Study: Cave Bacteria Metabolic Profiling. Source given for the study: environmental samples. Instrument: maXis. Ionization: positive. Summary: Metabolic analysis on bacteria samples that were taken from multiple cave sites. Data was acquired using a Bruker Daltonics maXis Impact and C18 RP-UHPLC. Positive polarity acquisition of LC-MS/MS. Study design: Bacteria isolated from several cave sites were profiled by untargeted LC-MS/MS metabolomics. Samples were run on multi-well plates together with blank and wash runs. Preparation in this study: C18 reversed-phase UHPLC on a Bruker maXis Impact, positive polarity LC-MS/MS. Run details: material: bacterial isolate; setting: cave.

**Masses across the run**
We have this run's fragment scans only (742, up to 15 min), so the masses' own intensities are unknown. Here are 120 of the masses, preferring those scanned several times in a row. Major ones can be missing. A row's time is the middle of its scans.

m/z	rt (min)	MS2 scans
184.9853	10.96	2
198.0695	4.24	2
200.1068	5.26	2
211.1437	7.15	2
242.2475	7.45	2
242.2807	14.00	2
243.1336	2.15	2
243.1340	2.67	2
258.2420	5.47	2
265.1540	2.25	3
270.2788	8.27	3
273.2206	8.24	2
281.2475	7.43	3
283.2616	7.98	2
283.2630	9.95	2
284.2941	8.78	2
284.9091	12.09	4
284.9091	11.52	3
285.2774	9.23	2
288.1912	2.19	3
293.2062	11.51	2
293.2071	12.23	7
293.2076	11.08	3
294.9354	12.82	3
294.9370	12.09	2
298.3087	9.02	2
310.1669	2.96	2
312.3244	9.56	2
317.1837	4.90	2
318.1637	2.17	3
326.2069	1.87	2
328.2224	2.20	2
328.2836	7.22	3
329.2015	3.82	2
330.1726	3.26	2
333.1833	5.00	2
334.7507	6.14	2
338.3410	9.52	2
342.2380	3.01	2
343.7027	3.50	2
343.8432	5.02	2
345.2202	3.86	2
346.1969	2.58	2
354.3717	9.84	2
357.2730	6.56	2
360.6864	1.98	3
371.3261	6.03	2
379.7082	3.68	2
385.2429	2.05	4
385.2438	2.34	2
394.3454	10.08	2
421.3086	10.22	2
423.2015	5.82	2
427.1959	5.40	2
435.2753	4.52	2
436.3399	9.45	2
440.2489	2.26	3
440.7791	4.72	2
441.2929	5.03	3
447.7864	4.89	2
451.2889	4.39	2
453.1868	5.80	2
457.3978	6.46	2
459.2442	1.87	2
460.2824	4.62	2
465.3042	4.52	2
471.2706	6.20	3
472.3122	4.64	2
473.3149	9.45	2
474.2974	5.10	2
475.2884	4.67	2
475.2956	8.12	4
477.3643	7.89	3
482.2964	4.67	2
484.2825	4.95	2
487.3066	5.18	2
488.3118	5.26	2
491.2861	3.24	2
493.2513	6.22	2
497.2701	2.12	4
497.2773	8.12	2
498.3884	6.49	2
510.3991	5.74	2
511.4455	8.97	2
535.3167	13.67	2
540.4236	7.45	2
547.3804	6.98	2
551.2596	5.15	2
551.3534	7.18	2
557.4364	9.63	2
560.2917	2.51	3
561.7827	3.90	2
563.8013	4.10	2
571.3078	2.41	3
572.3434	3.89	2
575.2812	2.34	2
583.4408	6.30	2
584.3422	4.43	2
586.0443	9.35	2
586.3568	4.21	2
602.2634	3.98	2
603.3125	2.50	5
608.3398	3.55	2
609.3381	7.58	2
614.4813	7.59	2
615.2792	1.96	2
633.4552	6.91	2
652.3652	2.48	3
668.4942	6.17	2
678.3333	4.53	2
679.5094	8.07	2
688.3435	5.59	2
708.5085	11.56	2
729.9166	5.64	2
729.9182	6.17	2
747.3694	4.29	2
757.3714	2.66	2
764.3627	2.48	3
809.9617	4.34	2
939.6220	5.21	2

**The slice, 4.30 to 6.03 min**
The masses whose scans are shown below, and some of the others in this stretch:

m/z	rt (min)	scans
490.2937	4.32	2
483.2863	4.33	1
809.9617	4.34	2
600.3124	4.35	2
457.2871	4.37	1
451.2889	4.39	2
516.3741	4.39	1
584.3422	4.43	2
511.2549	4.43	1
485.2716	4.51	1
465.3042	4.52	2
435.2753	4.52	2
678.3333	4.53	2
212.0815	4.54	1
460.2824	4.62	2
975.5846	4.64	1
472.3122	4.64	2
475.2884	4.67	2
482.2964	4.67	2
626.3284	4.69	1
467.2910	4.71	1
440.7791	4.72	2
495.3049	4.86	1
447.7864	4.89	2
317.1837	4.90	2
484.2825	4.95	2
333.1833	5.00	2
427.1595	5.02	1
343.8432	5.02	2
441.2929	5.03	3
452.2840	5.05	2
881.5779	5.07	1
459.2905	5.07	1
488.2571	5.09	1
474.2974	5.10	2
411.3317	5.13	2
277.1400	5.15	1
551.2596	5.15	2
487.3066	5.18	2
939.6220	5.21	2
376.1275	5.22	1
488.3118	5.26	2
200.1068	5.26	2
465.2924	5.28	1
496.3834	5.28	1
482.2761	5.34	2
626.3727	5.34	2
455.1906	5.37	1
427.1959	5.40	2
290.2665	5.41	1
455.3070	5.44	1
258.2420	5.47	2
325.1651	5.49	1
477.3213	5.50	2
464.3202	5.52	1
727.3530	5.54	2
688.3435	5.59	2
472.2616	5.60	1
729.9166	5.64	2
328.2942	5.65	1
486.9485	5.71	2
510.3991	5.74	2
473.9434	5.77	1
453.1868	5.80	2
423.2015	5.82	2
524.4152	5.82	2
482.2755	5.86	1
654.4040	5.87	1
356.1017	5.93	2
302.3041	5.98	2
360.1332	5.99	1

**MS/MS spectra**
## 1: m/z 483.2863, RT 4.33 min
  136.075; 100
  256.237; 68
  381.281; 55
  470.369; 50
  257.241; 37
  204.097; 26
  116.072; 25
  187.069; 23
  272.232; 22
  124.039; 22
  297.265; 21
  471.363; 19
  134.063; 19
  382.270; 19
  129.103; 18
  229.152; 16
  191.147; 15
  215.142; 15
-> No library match. Formula: undetermined. Small ions: 116.072 C5H10NO2+.

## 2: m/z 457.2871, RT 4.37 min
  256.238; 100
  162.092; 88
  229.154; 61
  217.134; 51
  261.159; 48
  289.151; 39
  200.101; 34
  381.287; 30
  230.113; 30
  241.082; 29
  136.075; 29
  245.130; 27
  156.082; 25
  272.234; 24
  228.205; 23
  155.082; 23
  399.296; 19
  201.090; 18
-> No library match. Formula: undetermined.

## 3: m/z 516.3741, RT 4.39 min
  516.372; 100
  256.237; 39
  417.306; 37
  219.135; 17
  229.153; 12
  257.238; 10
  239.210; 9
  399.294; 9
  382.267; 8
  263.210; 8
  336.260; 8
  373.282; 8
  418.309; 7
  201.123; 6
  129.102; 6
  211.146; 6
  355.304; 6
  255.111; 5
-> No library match. Candidate ion formulas, none certain: C30H50N3O4+ 0.11.

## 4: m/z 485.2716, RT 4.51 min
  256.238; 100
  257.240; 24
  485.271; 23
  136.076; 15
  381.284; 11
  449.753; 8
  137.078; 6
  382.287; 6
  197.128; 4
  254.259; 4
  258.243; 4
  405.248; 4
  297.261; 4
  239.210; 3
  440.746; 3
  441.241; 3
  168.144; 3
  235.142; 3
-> Best ion formula, uncertain: C26H37N4O5+. This scan alone may not settle the call.
Assigned peaks: 485.271 precursor; 382.287 C24H36N3O+; 256.238 C14H30N3O+; 197.128 C10H17N2O2+; 136.076 C8H10NO+

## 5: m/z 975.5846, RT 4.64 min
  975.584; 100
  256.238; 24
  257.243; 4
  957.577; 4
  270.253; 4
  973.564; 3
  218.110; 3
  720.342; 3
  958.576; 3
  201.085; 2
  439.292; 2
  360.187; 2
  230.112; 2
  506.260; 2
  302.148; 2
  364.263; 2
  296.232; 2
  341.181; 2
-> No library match. Formula: undetermined. Mass differences fit H2O to 957.577.

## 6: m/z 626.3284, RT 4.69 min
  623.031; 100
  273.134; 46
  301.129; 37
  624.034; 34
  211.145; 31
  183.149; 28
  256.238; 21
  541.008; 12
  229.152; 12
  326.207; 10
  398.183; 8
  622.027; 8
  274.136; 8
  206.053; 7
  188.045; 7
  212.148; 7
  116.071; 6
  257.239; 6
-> C31H44N7O7+; most likely C31H43N7O7 as [M+H]+. No structure assigned.
Assigned peaks: 256.238 C14H30N3O+; 211.145 C11H19N2O2+; 188.045 C9H6N3O2+; 183.149 C10H19N2O+; 116.071 C5H10NO2+

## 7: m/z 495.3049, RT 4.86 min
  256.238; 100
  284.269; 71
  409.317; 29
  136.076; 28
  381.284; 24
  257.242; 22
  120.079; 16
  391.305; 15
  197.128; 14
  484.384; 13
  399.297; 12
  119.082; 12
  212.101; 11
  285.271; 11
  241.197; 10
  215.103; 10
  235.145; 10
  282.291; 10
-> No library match. Formula: undetermined.

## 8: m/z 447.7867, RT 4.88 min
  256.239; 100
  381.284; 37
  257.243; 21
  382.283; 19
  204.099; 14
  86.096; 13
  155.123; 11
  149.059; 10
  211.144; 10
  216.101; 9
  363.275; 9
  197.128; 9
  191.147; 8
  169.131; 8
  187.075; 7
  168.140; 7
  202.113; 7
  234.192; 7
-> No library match. Formula: undetermined. Small ions: 168.140 C10H18NO+, 86.096 C5H12N+.

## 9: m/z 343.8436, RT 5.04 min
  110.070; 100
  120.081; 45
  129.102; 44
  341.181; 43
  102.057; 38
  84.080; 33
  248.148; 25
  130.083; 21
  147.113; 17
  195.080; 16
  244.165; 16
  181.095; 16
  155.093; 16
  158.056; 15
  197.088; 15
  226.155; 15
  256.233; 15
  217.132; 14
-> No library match. Formula: undetermined. Small ions: 102.057 C4H8NO2+, 84.080 C5H10N+. Possible markers: 84.080 (lysine or pipecolate immonium).

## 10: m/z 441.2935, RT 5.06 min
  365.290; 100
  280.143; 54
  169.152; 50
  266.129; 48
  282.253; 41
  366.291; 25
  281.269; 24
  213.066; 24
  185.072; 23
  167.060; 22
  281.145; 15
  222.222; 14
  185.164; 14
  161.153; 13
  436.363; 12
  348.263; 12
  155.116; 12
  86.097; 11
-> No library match. Formula: undetermined. Small ions: 161.153 C9H21O2+, 86.097 C5H12N+.

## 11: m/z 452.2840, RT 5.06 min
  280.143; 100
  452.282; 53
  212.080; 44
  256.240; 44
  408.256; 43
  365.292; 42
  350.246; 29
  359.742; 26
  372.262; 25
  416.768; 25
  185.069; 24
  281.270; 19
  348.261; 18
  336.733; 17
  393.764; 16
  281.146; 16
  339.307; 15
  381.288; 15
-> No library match. Formula: undetermined.

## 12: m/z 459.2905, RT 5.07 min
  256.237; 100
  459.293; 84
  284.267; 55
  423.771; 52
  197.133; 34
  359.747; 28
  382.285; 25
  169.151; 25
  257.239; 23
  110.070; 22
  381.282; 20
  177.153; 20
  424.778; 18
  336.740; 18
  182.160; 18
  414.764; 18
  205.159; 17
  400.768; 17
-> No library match. Formula: undetermined.

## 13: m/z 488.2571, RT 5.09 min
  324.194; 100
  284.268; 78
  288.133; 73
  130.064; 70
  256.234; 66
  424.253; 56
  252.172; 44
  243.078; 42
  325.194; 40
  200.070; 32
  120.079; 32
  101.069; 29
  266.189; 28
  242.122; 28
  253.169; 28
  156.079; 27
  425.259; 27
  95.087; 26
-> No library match. Candidate ion formulas, none certain: C26H38N3O4S+ 0.10. Small ions: 101.069 C4H9N2O+, 95.087 C7H11+.

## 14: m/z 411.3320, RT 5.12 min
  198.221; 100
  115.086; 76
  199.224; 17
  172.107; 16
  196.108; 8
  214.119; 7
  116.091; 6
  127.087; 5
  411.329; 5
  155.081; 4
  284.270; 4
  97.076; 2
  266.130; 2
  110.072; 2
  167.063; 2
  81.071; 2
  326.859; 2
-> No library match. Candidate ion formulas, none certain: C22H43N4O3+ 0.20. Small ions: 115.086 C5H11N2O+.

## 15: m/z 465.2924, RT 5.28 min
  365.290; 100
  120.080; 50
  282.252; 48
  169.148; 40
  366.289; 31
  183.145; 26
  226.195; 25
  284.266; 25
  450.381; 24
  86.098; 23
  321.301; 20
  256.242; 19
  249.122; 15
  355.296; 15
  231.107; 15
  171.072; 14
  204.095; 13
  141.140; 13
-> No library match. Formula: undetermined. Small ions: 141.140 C8H17N2+, 86.098 C5H12N+. Possible markers: 86.098 (leucine or isoleucine immonium).

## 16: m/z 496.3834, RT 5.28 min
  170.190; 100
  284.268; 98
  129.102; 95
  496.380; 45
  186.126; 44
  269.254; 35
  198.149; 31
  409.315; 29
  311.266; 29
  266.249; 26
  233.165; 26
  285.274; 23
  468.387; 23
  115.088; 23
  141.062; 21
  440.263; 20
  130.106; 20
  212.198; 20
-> C26H50N5O4+; most likely C26H49N5O4 as [M+H]+. No structure assigned. Class: Carboxylic acids and derivatives. This scan alone may not settle the call.
Assigned peaks: 496.380 precursor; 468.387 C25H50N5O3+; 409.315 C22H41N4O3+; 311.266 C18H35N2O2+; 284.268 C16H34N3O+; 266.249 C17H32NO+; 233.165 C14H21N2O+; 198.149 C11H20NO2+; 186.126 C13H16N+; 170.190 C11H24N+; 129.102 C6H13N2O+; 115.088 C5H11N2O+

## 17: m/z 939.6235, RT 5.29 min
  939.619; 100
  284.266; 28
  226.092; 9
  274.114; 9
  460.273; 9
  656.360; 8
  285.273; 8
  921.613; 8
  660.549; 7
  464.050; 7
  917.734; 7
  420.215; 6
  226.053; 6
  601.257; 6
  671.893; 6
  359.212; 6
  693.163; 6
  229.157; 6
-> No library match. Formula: undetermined. Mass differences fit H2O to 921.613.

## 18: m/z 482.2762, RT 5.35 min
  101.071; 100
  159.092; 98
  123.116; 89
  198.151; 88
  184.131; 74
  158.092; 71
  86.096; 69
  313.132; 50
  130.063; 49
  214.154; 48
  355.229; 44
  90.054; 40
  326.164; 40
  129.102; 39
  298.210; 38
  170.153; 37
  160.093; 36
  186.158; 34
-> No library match. Formula: undetermined. Small ions: 101.071 C4H9N2O+, 90.054 C3H8NO2+, 86.096 C5H12N+. Possible markers: 86.096 (leucine or isoleucine immonium).

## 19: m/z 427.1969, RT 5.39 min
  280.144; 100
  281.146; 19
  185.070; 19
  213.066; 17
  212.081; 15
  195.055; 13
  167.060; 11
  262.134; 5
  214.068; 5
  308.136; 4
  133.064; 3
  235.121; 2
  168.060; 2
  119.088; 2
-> [M+H]+ of C22H26N4O5; a weak lead is CCC(C)C(NC(=O)c1cc2c(cn1)[nH]c1ccccc12)C(=O)NC(C(=O)O)C(C)O or something close to it. Class: Carboxylic acids and derivatives.
Assigned peaks: 280.144 C17H18N3O+; 262.134 C17H16N3+; 213.066 C12H9N2O2+; 212.081 C12H10N3O+; 195.055 C12H7N2O+; 185.070 C11H9N2O+; 167.060 C11H7N2+

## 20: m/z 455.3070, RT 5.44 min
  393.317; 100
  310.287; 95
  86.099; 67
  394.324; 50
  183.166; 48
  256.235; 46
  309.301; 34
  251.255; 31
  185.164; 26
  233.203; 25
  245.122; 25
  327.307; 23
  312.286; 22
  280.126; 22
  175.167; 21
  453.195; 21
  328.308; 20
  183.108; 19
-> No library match. Formula: undetermined.

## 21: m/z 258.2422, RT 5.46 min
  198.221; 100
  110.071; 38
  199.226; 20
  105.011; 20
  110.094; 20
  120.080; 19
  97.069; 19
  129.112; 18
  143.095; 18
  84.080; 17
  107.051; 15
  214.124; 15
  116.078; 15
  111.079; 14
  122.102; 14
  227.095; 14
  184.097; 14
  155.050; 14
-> Best ion formula, uncertain: C15H32NO2+. Much of the strong signal is not assigned to this ion.

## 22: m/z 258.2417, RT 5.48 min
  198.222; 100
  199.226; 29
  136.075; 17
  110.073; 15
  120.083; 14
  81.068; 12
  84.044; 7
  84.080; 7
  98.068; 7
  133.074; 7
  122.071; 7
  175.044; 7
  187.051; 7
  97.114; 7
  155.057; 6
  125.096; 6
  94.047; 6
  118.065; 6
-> Best ion formula, uncertain: C15H32NO2+.
Assigned peaks: 198.222 C13H28N+; 125.096 C8H13O+; 84.080 C5H10N+; 84.044 C4H6NO+

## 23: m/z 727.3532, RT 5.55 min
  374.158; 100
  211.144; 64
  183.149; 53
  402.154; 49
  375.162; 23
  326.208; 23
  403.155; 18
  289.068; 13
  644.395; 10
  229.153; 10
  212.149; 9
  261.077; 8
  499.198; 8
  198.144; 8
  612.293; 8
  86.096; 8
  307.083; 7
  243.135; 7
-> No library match. Formula: undetermined. Small ions: 86.096 C5H12N+.

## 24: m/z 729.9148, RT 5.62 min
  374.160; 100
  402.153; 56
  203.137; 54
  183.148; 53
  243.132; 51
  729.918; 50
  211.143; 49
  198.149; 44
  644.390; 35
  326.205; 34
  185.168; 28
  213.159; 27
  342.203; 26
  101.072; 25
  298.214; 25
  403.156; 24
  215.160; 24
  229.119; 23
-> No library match. Formula: undetermined. Small ions: 101.072 C4H9N2O+.

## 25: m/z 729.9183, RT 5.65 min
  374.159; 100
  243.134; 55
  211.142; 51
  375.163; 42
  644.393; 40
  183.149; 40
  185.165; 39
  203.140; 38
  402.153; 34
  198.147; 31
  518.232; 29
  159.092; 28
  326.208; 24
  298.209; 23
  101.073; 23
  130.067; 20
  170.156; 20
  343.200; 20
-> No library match. Formula: undetermined. Small ions: 170.156 C10H20NO+, 101.073 C4H9N2O+.

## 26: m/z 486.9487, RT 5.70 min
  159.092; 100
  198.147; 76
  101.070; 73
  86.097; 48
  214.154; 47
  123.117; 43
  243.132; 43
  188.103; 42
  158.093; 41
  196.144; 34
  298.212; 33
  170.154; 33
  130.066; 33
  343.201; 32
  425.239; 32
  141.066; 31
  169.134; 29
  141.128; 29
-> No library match. Formula: undetermined. Small ions: 101.070 C4H9N2O+, 86.097 C5H12N+. Possible markers: 86.097 (leucine or isoleucine immonium).

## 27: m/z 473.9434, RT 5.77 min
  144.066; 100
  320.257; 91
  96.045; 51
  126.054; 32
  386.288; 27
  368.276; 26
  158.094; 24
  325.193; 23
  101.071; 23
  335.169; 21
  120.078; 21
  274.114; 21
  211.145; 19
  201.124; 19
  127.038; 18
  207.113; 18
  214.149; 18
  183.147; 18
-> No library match. Formula: undetermined. Small ions: 101.071 C4H9N2O+.

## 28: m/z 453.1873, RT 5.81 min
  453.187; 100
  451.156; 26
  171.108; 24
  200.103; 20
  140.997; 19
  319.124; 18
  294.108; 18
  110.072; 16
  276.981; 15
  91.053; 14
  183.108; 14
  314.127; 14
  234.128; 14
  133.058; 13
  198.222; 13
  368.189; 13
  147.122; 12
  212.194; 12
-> Ion formula C24H30NaO7+; adduct and structure open. This ion alone may not settle the call. Much of the strong signal is not assigned to this ion.

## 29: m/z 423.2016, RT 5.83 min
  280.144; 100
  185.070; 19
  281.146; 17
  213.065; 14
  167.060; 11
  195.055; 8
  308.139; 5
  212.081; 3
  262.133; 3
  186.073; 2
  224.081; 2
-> [M+H]+ of C23H26N4O4; a weak lead is CC(C)CC(NC(=O)c1cc2c(cn1)[nH]c1ccccc12)C(=O)N1CCCC1C(=O)O or something close to it. Class: Carboxylic acids and derivatives.
Assigned peaks: 308.139 C18H18N3O2+; 280.144 C17H18N3O+; 213.065 C12H9N2O2+; 195.055 C12H7N2O+; 185.070 C11H9N2O+; 167.060 C11H7N2+

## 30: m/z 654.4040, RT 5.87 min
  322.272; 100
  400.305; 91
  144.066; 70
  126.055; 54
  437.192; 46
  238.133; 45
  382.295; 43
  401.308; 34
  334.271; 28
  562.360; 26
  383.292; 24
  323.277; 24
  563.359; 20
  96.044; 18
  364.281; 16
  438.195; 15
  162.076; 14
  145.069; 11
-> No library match. Candidate ion formulas, none certain: C35H60NO8S+ 0.15.

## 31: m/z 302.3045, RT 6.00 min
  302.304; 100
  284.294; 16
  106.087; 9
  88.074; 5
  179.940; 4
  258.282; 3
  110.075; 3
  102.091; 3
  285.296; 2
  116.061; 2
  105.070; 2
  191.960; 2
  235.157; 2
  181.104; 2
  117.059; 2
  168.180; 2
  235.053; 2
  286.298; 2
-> Best ion formula, uncertain: C18H40NO2+.

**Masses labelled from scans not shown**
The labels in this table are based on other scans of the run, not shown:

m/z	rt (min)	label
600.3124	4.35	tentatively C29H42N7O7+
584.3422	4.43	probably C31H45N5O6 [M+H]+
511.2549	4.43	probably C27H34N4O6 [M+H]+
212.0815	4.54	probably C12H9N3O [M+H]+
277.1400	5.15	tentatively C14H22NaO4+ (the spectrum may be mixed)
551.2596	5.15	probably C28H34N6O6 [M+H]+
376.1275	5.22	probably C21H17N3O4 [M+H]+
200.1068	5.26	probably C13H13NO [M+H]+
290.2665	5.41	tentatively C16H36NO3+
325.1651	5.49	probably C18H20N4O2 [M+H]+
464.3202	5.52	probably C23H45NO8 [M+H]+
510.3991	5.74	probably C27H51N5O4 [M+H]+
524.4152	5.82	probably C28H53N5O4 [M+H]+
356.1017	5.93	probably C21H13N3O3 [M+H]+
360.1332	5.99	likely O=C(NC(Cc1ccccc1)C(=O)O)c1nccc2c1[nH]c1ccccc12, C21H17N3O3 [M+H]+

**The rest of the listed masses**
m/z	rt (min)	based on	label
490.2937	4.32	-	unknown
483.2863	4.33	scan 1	unknown
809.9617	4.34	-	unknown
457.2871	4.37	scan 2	unknown
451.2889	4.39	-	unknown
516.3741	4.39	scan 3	unknown
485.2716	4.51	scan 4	tentatively C26H37N4O5+
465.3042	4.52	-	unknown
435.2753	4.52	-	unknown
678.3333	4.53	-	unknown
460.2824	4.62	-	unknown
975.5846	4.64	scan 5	unknown
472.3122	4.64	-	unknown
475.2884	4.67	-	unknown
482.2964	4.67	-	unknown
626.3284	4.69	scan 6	probably C31H43N7O7 [M+H]+
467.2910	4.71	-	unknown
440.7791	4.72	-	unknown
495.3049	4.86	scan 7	unknown
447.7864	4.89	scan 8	unknown
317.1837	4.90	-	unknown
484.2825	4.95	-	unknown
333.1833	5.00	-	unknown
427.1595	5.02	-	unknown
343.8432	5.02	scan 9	unknown
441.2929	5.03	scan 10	unknown
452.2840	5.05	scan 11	unknown
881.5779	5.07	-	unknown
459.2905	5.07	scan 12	unknown
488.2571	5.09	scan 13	unknown
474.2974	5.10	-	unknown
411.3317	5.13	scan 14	unknown
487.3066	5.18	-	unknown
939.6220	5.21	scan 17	unknown
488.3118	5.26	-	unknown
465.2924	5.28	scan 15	unknown
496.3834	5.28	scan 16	probably C26H49N5O4 [M+H]+
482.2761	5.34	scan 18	unknown
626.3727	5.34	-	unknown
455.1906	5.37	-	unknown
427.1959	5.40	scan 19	tentatively CCC(C)C(NC(=O)c1cc2c(cn1)[nH]c1ccccc12)C(=O)NC(C(=O)O)C(C)O or an isomer, C22H26N4O5 [M+H]+
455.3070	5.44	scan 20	unknown
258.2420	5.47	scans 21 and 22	tentatively C15H32NO2+ (the spectrum may be mixed)
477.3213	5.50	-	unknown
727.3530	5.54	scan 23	unknown
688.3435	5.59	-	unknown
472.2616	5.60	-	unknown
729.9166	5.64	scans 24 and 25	unknown
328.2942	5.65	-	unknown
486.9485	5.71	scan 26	unknown
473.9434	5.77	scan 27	unknown
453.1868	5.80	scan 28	probably C24H30NaO7+ (the spectrum may be mixed)
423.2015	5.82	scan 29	tentatively CC(C)CC(NC(=O)c1cc2c(cn1)[nH]c1ccccc12)C(=O)N1CCCC1C(=O)O or an isomer, C23H26N4O4 [M+H]+
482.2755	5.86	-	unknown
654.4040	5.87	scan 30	unknown
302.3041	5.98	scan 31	tentatively C18H40NO2+